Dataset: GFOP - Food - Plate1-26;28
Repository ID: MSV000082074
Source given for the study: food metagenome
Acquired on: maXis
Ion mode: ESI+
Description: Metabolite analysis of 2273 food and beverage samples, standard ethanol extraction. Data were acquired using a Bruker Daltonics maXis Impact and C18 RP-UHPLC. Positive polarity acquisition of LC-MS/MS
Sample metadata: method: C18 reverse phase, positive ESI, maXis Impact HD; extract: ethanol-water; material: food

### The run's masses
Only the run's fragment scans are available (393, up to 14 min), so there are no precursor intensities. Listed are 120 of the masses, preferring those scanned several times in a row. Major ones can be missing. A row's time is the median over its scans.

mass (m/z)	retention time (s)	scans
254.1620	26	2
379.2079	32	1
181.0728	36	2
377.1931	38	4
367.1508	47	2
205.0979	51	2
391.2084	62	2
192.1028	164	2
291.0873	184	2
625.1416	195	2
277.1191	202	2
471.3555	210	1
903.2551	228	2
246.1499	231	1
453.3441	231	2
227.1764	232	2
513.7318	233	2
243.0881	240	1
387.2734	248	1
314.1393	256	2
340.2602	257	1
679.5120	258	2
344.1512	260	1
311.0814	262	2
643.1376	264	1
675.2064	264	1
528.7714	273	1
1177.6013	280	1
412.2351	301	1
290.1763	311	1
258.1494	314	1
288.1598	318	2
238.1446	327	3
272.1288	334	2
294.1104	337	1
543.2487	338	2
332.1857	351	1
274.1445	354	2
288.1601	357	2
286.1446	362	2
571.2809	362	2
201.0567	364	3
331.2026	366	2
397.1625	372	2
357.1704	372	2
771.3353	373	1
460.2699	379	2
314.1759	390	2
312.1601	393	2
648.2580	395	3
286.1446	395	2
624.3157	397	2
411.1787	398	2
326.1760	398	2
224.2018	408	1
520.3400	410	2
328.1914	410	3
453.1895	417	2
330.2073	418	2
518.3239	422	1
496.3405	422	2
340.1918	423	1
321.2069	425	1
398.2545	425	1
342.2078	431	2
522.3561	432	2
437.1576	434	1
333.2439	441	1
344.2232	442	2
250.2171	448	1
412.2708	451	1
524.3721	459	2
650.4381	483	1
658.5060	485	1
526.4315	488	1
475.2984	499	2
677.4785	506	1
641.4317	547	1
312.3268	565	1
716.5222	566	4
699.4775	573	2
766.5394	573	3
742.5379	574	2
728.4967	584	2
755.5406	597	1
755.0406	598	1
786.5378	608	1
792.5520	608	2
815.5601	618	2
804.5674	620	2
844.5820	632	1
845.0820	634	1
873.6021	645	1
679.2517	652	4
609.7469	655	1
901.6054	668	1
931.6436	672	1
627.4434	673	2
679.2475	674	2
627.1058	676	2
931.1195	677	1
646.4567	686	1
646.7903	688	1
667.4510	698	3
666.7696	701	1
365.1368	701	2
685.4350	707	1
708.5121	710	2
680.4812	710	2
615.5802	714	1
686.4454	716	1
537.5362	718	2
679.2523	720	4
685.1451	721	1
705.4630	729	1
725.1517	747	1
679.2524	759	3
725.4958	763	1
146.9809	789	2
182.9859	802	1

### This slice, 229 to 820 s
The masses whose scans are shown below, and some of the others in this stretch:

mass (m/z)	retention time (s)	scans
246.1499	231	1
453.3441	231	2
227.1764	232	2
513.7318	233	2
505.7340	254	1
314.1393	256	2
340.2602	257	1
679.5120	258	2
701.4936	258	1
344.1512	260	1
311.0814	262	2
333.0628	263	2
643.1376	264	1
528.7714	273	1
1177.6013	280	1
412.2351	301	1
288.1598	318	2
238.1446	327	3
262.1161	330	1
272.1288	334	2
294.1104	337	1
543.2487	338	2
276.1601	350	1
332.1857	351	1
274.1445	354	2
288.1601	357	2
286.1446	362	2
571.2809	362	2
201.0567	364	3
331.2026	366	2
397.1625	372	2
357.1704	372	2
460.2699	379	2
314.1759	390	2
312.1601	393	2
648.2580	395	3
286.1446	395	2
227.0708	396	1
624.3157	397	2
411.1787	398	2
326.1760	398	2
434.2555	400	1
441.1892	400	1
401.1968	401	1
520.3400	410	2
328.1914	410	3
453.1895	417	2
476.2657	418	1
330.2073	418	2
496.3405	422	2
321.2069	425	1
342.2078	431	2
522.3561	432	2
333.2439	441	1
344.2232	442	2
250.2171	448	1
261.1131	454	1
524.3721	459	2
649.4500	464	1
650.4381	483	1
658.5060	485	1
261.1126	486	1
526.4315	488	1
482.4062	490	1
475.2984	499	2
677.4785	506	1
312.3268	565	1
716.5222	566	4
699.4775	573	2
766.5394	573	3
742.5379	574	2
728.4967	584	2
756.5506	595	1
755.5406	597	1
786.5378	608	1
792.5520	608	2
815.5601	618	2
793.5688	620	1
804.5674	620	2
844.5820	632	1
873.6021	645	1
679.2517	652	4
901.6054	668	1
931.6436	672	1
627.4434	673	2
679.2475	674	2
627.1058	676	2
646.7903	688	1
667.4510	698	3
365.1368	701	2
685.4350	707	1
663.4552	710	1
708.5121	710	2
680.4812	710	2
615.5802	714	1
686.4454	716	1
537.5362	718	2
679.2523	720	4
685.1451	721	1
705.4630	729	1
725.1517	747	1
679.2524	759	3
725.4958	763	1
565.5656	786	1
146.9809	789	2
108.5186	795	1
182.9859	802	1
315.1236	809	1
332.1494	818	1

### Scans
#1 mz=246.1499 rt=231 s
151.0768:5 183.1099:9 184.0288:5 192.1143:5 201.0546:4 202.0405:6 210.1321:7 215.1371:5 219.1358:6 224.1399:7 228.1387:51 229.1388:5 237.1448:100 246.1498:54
Best ion formula, uncertain: C15H20NO2+. A better scan would help confirm this.

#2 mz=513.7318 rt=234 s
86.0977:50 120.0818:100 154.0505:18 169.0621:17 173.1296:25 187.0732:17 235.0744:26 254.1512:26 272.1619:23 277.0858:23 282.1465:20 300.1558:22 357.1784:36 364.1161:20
By mass alone: 173.1296 C8H17N2O2+, 120.0818 C8H10N+, 86.0977 C5H12N+. Often a marker: 120.0818 (phenylalanine immonium), 86.0977 (leucine or isoleucine immonium); isomers are possible.

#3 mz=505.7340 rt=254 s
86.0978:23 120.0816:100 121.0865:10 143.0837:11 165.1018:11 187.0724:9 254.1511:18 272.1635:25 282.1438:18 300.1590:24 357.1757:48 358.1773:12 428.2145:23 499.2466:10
By mass alone: 120.0816 C8H10N+. Often a marker: 120.0816 (phenylalanine immonium); isomers are possible.

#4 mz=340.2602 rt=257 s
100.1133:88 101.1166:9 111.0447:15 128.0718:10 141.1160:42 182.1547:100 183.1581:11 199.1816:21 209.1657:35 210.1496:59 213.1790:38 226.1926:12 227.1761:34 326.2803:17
Best ion formula, uncertain: C18H34N3O3+.
Peaks:
- 100.1133: C6H14N+
- 111.0447: C6H7O2+
- 128.0718: C6H10NO2+
- 182.1547: C11H20NO+
- 199.1816: C11H23N2O+
- 209.1657: C12H21N2O+
- 210.1496: C12H20NO2+
- 226.1926: C12H24N3O+
- 227.1761: C12H23N2O2+
Structure candidates for C18H33N3O3 [M+H]+, most likely first:
- O=C1CCCCCNC(=O)CCCCC(=O)NCCCCCCN1 (in silico) (23%)
- none of these (77%)

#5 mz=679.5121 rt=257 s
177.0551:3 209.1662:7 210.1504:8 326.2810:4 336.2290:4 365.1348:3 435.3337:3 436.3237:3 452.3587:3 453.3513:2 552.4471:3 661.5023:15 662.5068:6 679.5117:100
[M+H]+ of C36H66N6O6; best candidate, uncertain: O=C1CCCCC(=O)NCCCCCCNC(=O)CCCCC(=O)NCCCCCCNC(=O)CCCCC(=O)NCCCCCCN1.
Peaks:
- 177.0551: C10H9O3+
- 209.1662: C12H21N2O+
- 210.1504: C12H20NO2+
- 326.2810: C18H36N3O2+
- 336.2290: C18H30N3O3+
- 435.3337: C24H43N4O3+
- 661.5023: C36H65N6O5+ (loss of H2O)
- 679.5117: precursor
Structure candidates for C36H66N6O6 [M+H]+, most likely first:
- O=C1CCCCC(=O)NCCCCCCNC(=O)CCCCC(=O)NCCCCCCNC(=O)CCCCC(=O)NCCCCCCN1 (59%)
- none of these (41%)

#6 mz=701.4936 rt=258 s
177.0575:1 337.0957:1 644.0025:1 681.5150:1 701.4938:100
Comes out with scan 5, and together they fit one molecule, C36H66N6O6, as [M+H]+ there and [M+Na]+ here. [M+Na]+ of C36H66N6O6; best candidate, uncertain: O=C1CCCCC(=O)NCCCCCCNC(=O)CCCCC(=O)NCCCCCCNC(=O)CCCCC(=O)NCCCCCCN1. Another ion of the same compound would help confirm this.
Peaks:
- 177.0575: C13H7N+•
- 701.4938: precursor

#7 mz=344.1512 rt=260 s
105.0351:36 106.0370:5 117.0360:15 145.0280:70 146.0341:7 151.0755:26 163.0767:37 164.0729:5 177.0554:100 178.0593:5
Best ion formula, uncertain: C19H22NO5+. A better scan would help confirm this.
Peaks:
- 151.0755: C9H11O2+
- 163.0767: C10H11O2+
- 177.0554: C10H9O3+

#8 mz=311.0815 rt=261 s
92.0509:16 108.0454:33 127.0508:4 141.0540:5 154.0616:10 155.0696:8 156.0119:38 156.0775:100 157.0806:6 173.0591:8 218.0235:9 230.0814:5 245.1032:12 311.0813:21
Likely Sulfadimethoxine, COc1cc(NS(=O)(=O)c2ccc(N)cc2)nc(OC)n1 (C12H14N4O4S, [M+H]+). Class: Benzene and substituted derivatives.
Peaks:
- 92.0509: C6H6N+
- 108.0454: C6H6NO+
- 154.0616: C6H8N3O2+
- 156.0119: C6H6NO2S+
- 156.0775: C6H10N3O2+
- 218.0235: C6H8N3O4S+ (loss of C6H7N)
- 311.0813: precursor
Structure candidates for C12H14N4O4S [M+H]+, most likely first:
- Sulfadimethoxine, COc1cc(NS(=O)(=O)c2ccc(N)cc2)nc(OC)n1 (79%)
- sulphamoprine, COc1cc(OC)nc(NS(=O)(=O)c2ccc(N)cc2)n1 (9%)
- Sulfadoxine, COc1ncnc(NS(=O)(=O)c2ccc(N)cc2)c1OC (5%)
- none of these (7%)

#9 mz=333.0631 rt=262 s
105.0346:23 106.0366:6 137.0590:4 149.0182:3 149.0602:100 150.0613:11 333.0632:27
Appears at about the same time as scan 8, and together they fit one molecule, C12H14N4O4S, as [M+H]+ there and [M+Na]+ here. Likely Sulfadimethoxine, COc1cc(NS(=O)(=O)c2ccc(N)cc2)nc(OC)n1 (C12H14N4O4S, [M+Na]+). Class: Benzene and substituted derivatives. Another ion of the same compound would help confirm this.
Peaks:
- 105.0346: C7H5O+
- 149.0602: C9H9O2+
- 333.0632: precursor

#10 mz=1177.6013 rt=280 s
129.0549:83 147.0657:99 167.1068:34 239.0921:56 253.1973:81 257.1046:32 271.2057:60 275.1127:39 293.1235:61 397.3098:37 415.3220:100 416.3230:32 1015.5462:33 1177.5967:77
Not annotated.

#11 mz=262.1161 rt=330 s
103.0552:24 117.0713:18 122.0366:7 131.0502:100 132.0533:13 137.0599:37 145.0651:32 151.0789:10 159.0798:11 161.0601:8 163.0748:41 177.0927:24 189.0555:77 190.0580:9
Best ion formula, uncertain: C15H17O4+. What was isolated is the M+1 isotope of that ion.

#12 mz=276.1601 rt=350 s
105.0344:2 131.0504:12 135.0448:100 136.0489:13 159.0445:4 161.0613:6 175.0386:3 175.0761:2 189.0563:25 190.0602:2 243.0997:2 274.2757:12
Best ion formula, uncertain: C16H22NO3+. Class: Benzodioxoles.
Peaks:
- 131.0504: C9H7O+
- 135.0448: C8H7O2+
- 159.0445: C10H7O2+
- 161.0613: C10H9O2+
- 189.0563: C11H9O3+ (loss of C5H13N)

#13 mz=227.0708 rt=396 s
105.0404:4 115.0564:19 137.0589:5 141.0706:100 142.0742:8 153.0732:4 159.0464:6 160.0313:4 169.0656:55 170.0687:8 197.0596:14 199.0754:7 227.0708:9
Best ion formula, uncertain: C14H11O3+. May be an in-source fragment.
Peaks:
- 141.0706: C11H9+ (loss of C3H2O3)
- 169.0656: C12H9O+ (loss of C2H2O2)
- 199.0754: C13H11O2+ (loss of CO)
- 227.0708: precursor

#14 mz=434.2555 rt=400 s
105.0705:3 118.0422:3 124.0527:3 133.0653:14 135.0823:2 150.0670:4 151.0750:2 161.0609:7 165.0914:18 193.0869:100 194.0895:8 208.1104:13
C24H36NO6+; most likely C24H32O6 as [M+NH4]+. No structure assigned. Class: Benzene and substituted derivatives.
Peaks:
- 133.0653: C9H9O+
- 161.0609: C10H9O2+
- 165.0914: C10H13O2+
- 193.0869: C11H13O3+
- 208.1104: C12H16O3+•
Structure candidates for C24H32O6 [M+NH4]+, most likely first:
- C=CCc1cc(OC)c(OC(C)C(OCC)c2ccc(OC)c(OC)c2)c(OC)c1 (in silico) (13%)
- C=CCc1cc(OC)c(OC(C)C(OC(C)C)c2ccc(O)c(OC)c2)c(OC)c1 (13%)
- none of these (74%)

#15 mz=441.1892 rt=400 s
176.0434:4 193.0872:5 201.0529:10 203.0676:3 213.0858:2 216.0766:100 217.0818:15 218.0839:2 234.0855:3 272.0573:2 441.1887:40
[M+Na]+ of 2-(4-Allyl-2,6-dimethoxyphenoxy)-1-(3,4,5-trimethoxyphenyl)-1-propanol (C23H30O7); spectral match. C=CCc1cc(OC)c(OC(C)C(O)c2cc(OC)c(OC)c(OC)c2)c(OC)c1. Belongs to Lignans, neolignans and related compounds.
Peaks:
- 201.0529: C10H10NaO3+
- 216.0766: C11H13NaO3+•
- 441.1887: precursor

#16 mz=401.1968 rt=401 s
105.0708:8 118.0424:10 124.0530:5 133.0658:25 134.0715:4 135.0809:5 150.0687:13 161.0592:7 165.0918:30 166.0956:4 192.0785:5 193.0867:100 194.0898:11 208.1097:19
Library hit: 2-(4-Allyl-2,6-dimethoxyphenoxy)-1-(3,4,5-trimethoxyphenyl)-1-propanol; C23H30O7; [M+H-H2O]+; C=CCc1cc(OC)c(OC(C)C(O)c2cc(OC)c(OC)c(OC)c2)c(OC)c1. Compound class: Lignans, neolignans and related compounds.
Peaks:
- 105.0708: C8H9+
- 118.0424: C8H6O+•
- 133.0658: C9H9O+
- 135.0809: C9H11O+
- 150.0687: C9H10O2+•
- 165.0918: C10H13O2+
- 193.0867: C11H13O3+
- 208.1097: C12H16O3+•

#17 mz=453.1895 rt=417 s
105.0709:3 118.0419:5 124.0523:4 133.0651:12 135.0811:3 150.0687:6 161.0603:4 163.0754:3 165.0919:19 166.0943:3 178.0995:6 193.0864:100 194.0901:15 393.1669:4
Level 2: 2-(4-Allyl-2,6-dimethoxyphenoxy)-1-(3,4-dimethoxyphenyl)propyl acetate | C24H30O7 | [M+Na]+ | C=CCc1cc(OC)c(OC(C)C(OC(C)=O)c2ccc(OC)c(OC)c2)c(OC)c1. Compound class: Benzene and substituted derivatives.
Peaks:
- 105.0709: C8H9+
- 133.0651: C9H9O+
- 135.0811: C9H11O+
- 161.0603: C10H9O2+
- 163.0754: C10H11O2+
- 165.0919: C10H13O2+
- 193.0864: C11H13O3+

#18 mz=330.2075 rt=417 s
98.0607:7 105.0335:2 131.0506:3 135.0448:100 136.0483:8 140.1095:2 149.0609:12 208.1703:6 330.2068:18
The ion is C20H28NO3+. Class: Benzodioxoles.
Peaks:
- 98.0607: C5H8NO+
- 135.0448: C8H7O2+
- 149.0609: C9H9O2+
- 208.1703: C13H22NO+
- 330.2068: precursor

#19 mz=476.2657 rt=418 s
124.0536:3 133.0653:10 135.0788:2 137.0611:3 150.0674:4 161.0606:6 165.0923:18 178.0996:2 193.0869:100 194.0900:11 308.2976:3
C26H38NO7+; most likely C26H34O7 as [M+NH4]+. No structure assigned. Class: Benzene and substituted derivatives.
Peaks:
- 133.0653: C9H9O+
- 161.0606: C10H9O2+
- 165.0923: C10H13O2+
- 193.0869: C11H13O3+
Structure candidates for C26H34O7 [M+NH4]+, most likely first:
- C=CCc1cc(OC)c(OC(C)C(OC(=O)CCC)c2ccc(OC)c(OC)c2)c(OC)c1 (in silico) (22%)
- none of these (78%)

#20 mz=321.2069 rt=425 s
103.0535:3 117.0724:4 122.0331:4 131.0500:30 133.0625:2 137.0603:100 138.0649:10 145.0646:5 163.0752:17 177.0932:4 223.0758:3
Tentative formulas, best first: C19H29O4+ 0.42.

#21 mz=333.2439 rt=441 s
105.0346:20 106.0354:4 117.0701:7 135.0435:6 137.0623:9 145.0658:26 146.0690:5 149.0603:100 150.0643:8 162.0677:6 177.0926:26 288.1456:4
The ion is C21H33O3+.
Peaks:
- 105.0346: C7H5O+
- 117.0701: C9H9+
- 145.0658: C10H9O+
- 149.0603: C9H9O2+
- 177.0926: C11H13O2+
Structure candidates, most likely first:
- 10-Gingerol, CCCCCCCCCC(O)CC(=O)CCc1ccc(O)c(OC)c1 as [M+H-H2O]+ (24%)
- 10-Shogaol, CCCCCCCCCC=CC(=O)CCc1ccc(O)c(OC)c1 as [M+H]+ (9%)
- 1-(4-hydroxy-3-methoxyphenyl)tetradec-4-en-6-one, CCCCCCCCC(=O)C=CCCCc1ccc(O)c(OC)c1 as [M+H]+ (3%)
- none of these (64%)

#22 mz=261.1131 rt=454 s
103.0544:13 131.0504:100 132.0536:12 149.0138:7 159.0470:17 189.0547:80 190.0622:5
C15H17O4+; most likely C15H16O4 as [M+H]+. No structure assigned. Class: Coumarins and derivatives.
Peaks:
- 103.0544: C8H7+
- 131.0504: C9H7O+
- 189.0547: C11H9O3+ (loss of C4H8O)
Structure candidates, most likely first:
- Meranzin, COc1ccc2ccc(=O)oc2c1CC(O)C(C)(C)O as [M+H-H2O]+ (13%)
- Isomeranzin, COc1ccc2ccc(=O)oc2c1CC(=O)C(C)C as [M+H]+ (9%)
- Meranzin, COc1ccc2ccc(=O)oc2c1CC1OC1(C)C as [M+H]+ (8%)
- none of these (70%)

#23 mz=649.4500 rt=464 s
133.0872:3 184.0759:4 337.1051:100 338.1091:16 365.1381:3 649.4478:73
Best ion formula, uncertain: C36H64NaO8+. What was isolated is the M+2 isotope of that ion.

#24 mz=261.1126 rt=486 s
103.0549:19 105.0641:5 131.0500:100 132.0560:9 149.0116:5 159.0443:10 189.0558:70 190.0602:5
C15H17O4+; most likely C15H16O4 as [M+H]+. No structure assigned. Class: Coumarins and derivatives.
Peaks:
- 103.0549: C8H7+
- 131.0500: C9H7O+
- 159.0443: C10H7O2+
- 189.0558: C11H9O3+ (loss of C4H8O)
Structure candidates, most likely first:
- Meranzin, COc1ccc2ccc(=O)oc2c1CC(O)C(C)(C)O as [M+H-H2O]+ (13%)
- Isomeranzin, COc1ccc2ccc(=O)oc2c1CC(=O)C(C)C as [M+H]+ (9%)
- Meranzin, COc1ccc2ccc(=O)oc2c1CC1OC1(C)C as [M+H]+ (8%)
- none of these (70%)

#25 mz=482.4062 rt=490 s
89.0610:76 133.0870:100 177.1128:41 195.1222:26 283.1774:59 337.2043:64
C25H56NO7+; most likely C25H52O7 as [M+NH4]+. No structure assigned. Class: Organooxygen compounds.
Peaks:
- 283.1774: C12H27O7+
Structure candidates for C25H52O7 [M+NH4]+, most likely first:
- CCCCCCCCCCCCCOCCOCCOCCOCCOCCOCCO (28%)
- CCCCCCCCCCCC(C)OCCOCCOCCOCCOCCOCCO (in silico) (6%)
- none of these (66%)

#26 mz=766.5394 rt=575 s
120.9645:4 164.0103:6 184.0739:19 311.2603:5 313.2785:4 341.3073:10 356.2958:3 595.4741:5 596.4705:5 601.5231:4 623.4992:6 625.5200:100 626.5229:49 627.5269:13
The ion is C43H77NO8P+.

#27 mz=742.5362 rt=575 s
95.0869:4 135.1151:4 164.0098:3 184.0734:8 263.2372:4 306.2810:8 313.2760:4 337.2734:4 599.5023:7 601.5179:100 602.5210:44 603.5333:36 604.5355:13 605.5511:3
The ion is C41H77NO8P+. A better scan would help confirm this.

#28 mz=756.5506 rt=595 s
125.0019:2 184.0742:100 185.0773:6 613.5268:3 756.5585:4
C42H79NO8P+; most likely C42H78NO8P as [M+H]+. No structure assigned. Class: Glycerophospholipids.
Peaks:
- 184.0742: C5H15NO4P+
- 756.5585: precursor

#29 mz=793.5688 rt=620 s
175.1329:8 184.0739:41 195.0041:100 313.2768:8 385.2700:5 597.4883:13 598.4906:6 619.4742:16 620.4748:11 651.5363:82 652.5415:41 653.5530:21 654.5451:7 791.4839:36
A weak lead: PS 35:1, C41H78NO10P, [M+NH4]+. A better scan would help confirm this.
Peaks:
- 175.1329: C9H19O3+
- 184.0739: C5H15NO4P+
- 385.2700: C20H37N2O5+
- 619.4742: C34H68O7P+
- 653.5530: C36H78O7P+

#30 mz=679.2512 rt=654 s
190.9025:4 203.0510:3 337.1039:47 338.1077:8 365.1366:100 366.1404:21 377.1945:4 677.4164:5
Tentative formulas, best first: C35H39N2O12+ 0.12; C38H40NaO10+ 0.09.

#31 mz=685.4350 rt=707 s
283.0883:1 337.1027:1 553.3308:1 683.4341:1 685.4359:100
The ion is C42H63NaO4P+. Another ion of the same compound would help confirm this.

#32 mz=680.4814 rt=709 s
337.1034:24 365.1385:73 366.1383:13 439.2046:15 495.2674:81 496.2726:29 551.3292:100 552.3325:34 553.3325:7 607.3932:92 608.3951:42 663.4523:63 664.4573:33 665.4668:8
Likely Tris(2,4-di-tert-butylphenyl)phosphate, CC(C)(C)c1ccc(OP(=O)(Oc2ccc(C(C)(C)C)cc2C(C)(C)C)Oc2ccc(C(C)(C)C)cc2C(C)(C)C)c(C(C)(C)C)c1 (C42H63O4P, [M+NH4]+). Class: Organic phosphoric acids and derivatives. A better scan would help confirm this.
Peaks:
- 366.1383: C22H23O3P+•
- 439.2046: C26H32O4P+
- 495.2674: C30H40O4P+
- 551.3292: C34H48O4P+
- 607.3932: C38H56O4P+ (loss of C4H11N)
Structure candidates for C42H63O4P [M+NH4]+, most likely first:
- Tris(2,4-di-tert-butylphenyl)phosphate, CC(C)(C)c1ccc(OP(=O)(Oc2ccc(C(C)(C)C)cc2C(C)(C)C)Oc2ccc(C(C)(C)C)cc2C(C)(C)C)c(C(C)(C)C)c1 (75%)
- none of these (25%)

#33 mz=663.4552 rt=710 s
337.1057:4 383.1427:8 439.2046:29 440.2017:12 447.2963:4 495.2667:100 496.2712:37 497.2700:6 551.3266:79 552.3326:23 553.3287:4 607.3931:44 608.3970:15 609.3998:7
Comes out with scan 32, and together they fit one molecule, C42H63O4P, as [M+NH4]+ there and [M+H]+ here. Level 2: Tris(2,4-di-tert-butylphenyl)phosphate | C42H63O4P | [M+H]+ | CC(C)(C)c1ccc(OP(=O)(Oc2ccc(C(C)(C)C)cc2C(C)(C)C)Oc2ccc(C(C)(C)C)cc2C(C)(C)C)c(C(C)(C)C)c1. (Organic acids and derivatives / Organic phosphoric acids and derivatives).
Peaks:
- 383.1427: C22H24O4P+
- 439.2046: C26H32O4P+
- 495.2667: C30H40O4P+
- 607.3931: C38H56O4P+ (loss of C4H8)

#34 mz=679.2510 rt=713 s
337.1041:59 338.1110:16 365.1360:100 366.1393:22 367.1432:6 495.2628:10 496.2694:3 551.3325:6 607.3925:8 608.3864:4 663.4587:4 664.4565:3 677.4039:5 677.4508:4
Tentative formulas, best first: C35H39N2O12+ 0.14.

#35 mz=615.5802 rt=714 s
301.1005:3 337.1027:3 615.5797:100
Best ion formula, uncertain: C38H76N2NaO2+. Another ion of the same compound would help confirm this.

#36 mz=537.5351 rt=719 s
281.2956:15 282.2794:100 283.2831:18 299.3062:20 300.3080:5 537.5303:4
[M+H]+ of C34H68N2O2; a weak lead is N-[2-(hexadecanoylamino)ethyl]hexadecanamide, CCCCCCCCCCCCCCCC(=O)NCCNC(=O)CCCCCCCCCCCCCCC or something close to it. Class: Fatty Acyls.
Peaks:
- 281.2956: C18H37N2+
- 282.2794: C18H36NO+
- 299.3062: C18H39N2O+

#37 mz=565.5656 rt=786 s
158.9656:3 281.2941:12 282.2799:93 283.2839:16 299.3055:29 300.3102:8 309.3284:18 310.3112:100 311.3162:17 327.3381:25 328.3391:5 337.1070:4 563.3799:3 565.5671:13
Best ion formula, uncertain: C36H73N2O2+. This spectrum alone may not be enough to confirm it.
Peaks:
- 282.2799: C18H36NO+
- 309.3284: C20H41N2+
- 310.3112: C20H40NO+
- 327.3381: C20H43N2O+
- 565.5671: precursor
Structure candidates for C36H72N2O2 [M+H]+, most likely first:
- N-[2-(hexadecanoylamino)ethyl]octadecanamide, CCCCCCCCCCCCCCCCCC(=O)NCCNC(=O)CCCCCCCCCCCCCCC (10%)
- CCCCCCCCCCCCCCCC(=O)NCCN(CC)C(=O)CCCCCCCCCCCCCCC (in silico) (4%)
- none of these (86%)

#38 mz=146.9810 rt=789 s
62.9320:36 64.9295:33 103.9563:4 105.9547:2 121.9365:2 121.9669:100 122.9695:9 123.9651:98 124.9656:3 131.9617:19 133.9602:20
Likely inorganic or metal-containing ion.

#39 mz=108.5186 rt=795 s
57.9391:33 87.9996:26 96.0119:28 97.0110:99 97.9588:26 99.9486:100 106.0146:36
Likely inorganic or metal-containing ion. A better scan would help confirm this.

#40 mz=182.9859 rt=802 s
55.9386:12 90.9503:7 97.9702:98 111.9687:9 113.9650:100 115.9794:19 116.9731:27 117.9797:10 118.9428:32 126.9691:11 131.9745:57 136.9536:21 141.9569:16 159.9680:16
Likely inorganic or metal-containing ion.

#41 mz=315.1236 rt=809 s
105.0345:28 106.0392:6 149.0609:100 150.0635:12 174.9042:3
Likely Diethylene glycol dibenzoate, O=C(OCCOCCOC(=O)c1ccccc1)c1ccccc1 (C18H18O5, [M+H]+).
Peaks:
- 105.0345: C7H5O+ benzoyl
- 149.0609: C9H9O2+
Structure candidates for C18H18O5 [M+H]+, most likely first:
- Diethylene glycol dibenzoate, O=C(OCCOCCOC(=O)c1ccccc1)c1ccccc1 (84%)
- none of these (16%)

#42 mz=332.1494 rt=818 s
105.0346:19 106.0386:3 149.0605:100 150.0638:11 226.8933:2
Likely Diethylene glycol dibenzoate, O=C(OCCOCCOC(=O)c1ccccc1)c1ccccc1 or a close isomer (C18H18O5, [M+NH4]+). Class: Benzene and substituted derivatives.
Peaks:
- 105.0346: C7H5O+
- 149.0605: C9H9O2+
Structure candidates for C18H18O5 [M+NH4]+, most likely first:
- Diethylene glycol dibenzoate, O=C(OCCOCCOC(=O)c1ccccc1)c1ccccc1 (49%)
- none of these (51%)

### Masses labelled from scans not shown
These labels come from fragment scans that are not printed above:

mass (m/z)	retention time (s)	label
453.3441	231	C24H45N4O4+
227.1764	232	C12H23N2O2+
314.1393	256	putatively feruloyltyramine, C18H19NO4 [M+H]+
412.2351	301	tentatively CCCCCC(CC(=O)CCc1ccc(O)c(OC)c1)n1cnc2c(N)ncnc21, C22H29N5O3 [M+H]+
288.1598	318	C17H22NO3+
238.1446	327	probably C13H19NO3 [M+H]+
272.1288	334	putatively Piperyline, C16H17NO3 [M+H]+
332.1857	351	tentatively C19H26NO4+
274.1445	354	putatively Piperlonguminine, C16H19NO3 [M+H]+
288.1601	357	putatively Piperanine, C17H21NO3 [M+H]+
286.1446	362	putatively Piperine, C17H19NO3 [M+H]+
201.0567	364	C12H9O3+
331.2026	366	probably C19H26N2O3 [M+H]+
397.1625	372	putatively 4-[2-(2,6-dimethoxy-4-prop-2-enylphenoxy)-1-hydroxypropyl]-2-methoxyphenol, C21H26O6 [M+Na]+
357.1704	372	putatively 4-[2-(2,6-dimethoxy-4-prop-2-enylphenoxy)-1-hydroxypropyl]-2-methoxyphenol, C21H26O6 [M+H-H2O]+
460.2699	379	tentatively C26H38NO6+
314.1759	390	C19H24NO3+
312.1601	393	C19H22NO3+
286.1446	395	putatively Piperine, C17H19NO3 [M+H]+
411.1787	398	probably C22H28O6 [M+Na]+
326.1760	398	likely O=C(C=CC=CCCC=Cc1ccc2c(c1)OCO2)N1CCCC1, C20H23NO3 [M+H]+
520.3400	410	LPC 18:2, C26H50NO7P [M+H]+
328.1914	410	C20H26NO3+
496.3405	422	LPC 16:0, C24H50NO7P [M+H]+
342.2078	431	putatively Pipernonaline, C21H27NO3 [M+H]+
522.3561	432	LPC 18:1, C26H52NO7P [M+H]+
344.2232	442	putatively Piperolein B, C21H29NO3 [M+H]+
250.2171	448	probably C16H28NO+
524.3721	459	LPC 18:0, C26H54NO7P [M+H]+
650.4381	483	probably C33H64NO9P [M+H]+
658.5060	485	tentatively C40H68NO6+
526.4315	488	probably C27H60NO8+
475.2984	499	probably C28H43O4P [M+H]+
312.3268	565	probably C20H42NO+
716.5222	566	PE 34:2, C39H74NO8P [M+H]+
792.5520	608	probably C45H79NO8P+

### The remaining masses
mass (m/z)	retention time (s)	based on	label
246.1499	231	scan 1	tentatively C15H20NO2+
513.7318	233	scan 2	unknown
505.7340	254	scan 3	unknown
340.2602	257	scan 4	tentatively C18H34N3O3+
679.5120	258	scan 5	tentatively O=C1CCCCC(=O)NCCCCCCNC(=O)CCCCC(=O)NCCCCCCNC(=O)CCCCC(=O)NCCCCCCN1, C36H66N6O6 [M+H]+, usually a lab contaminant
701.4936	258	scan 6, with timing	probably [M+Na]+ of the molecule that gives 679.5120 (C36H66N6O6), usually a lab contaminant
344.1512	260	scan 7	tentatively C19H22NO5+
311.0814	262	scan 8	likely Sulfadimethoxine, C12H14N4O4S [M+H]+, often an added standard
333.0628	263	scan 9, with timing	probably [M+Na]+ of the molecule that gives 311.0814 (likely Sulfadimethoxine), often an added standard
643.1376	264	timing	probably [2M+Na]+ of the molecule that gives 311.0814 (likely Sulfadimethoxine), often an added standard
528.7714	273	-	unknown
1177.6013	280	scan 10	unknown
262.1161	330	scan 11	perhaps an isotope peak of C15H17O4+
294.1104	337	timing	probably [M+Na]+ of the molecule that gives 272.1288 (putatively Piperyline)
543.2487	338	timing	probably [2M+H]+ of the molecule that gives 272.1288 (putatively Piperyline)
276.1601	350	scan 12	tentatively C16H22NO3+
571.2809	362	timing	probably [2M+H]+ of the molecule that gives 286.1446 (putatively Piperine)
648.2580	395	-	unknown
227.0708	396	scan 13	tentatively C14H11O3+
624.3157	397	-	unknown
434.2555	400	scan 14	probably C24H32O6 [M+NH4]+
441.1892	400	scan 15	putatively 2-(4-Allyl-2,6-dimethoxyphenoxy)-1-(3,4,5-trimethoxyphenyl)-1-propanol, C23H30O7 [M+Na]+
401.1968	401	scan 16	putatively 2-(4-Allyl-2,6-dimethoxyphenoxy)-1-(3,4,5-trimethoxyphenyl)-1-propanol, C23H30O7 [M+H-H2O]+
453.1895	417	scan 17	putatively 2-(4-Allyl-2,6-dimethoxyphenoxy)-1-(3,4-dimethoxyphenyl)propyl acetate, C24H30O7 [M+Na]+
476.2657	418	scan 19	probably C26H34O7 [M+NH4]+
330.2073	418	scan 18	C20H28NO3+
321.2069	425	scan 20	unknown
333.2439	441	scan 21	C21H33O3+
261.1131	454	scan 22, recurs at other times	probably C15H16O4 [M+H]+ (perhaps background, or a peak's tail)
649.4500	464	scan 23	perhaps an isotope peak of C36H64NaO8+
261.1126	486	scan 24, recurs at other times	probably C15H16O4 [M+H]+ (perhaps background, or a peak's tail)
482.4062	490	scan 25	probably C25H52O7 [M+NH4]+
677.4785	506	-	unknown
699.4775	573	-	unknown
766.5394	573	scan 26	probably C43H77NO8P+
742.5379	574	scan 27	probably C41H77NO8P+
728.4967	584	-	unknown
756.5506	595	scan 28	probably C42H78NO8P [M+H]+
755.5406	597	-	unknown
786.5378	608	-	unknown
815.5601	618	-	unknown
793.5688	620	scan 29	tentatively PS 35:1, C41H78NO10P [M+NH4]+
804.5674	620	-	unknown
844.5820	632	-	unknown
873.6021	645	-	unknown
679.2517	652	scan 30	unknown
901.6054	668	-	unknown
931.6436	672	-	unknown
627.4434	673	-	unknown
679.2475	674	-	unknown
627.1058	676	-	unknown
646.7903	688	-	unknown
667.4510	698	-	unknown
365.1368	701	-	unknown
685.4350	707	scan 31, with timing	probably [M+Na]+ of the molecule that gives 663.4552 (putatively Tris(2,4-di-tert-butylphenyl)phosphate), usually a lab contaminant
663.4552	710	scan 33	putatively Tris(2,4-di-tert-butylphenyl)phosphate, C42H63O4P [M+H]+, usually a lab contaminant
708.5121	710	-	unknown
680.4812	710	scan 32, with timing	probably [M+NH4]+ of the molecule that gives 663.4552 (putatively Tris(2,4-di-tert-butylphenyl)phosphate), usually a lab contaminant
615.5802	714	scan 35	tentatively C38H76N2NaO2+
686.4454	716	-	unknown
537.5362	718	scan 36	tentatively N-[2-(hexadecanoylamino)ethyl]hexadecanamide or an isomer, C34H68N2O2 [M+H]+, usually a lab contaminant
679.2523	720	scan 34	unknown
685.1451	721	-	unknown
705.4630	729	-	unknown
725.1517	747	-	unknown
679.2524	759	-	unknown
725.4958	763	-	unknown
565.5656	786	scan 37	tentatively C36H73N2O2+
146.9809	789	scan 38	probably an inorganic or metal-containing ion
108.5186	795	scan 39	probably an inorganic or metal-containing ion
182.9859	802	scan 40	probably an inorganic or metal-containing ion
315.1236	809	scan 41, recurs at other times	likely Diethylene glycol dibenzoate, C18H18O5 [M+H]+, usually a lab contaminant (perhaps background, or a peak's tail)
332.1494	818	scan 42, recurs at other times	likely Diethylene glycol dibenzoate or an isomer, C18H18O5 [M+NH4]+, usually a lab contaminant (perhaps background, or a peak's tail)

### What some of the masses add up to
- At 258 s, 2 masses probably come from one molecule, tentatively O=C1CCCCC(=O)NCCCCCCNC(=O)CCCCC(=O)NCCCCCCNC(=O)CCCCC(=O)NCCCCCCN1 (C36H66N6O6), usually a lab contaminant: 679.5120 [M+H]+ and 701.4936 [M+Na]+.
- At 262 s, 3 masses probably come from one molecule, likely Sulfadimethoxine (C12H14N4O4S), often an added standard: 311.0814 [M+H]+, 333.0628 [M+Na]+ and 643.1376 [2M+Na]+.
- At 334 s, 3 masses probably come from one molecule, putatively Piperyline (C16H17NO3): 272.1288 [M+H]+, 294.1104 [M+Na]+ and 543.2487 [2M+H]+.
- At 362 s, 2 masses probably come from one molecule, putatively Piperine (C17H19NO3): 286.1446 [M+H]+ and 571.2809 [2M+H]+.
- At 710 s, 3 masses probably come from one molecule, putatively Tris(2,4-di-tert-butylphenyl)phosphate (C42H63O4P), usually a lab contaminant: 663.4552 [M+H]+, 685.4350 [M+Na]+ and 680.4812 [M+NH4]+.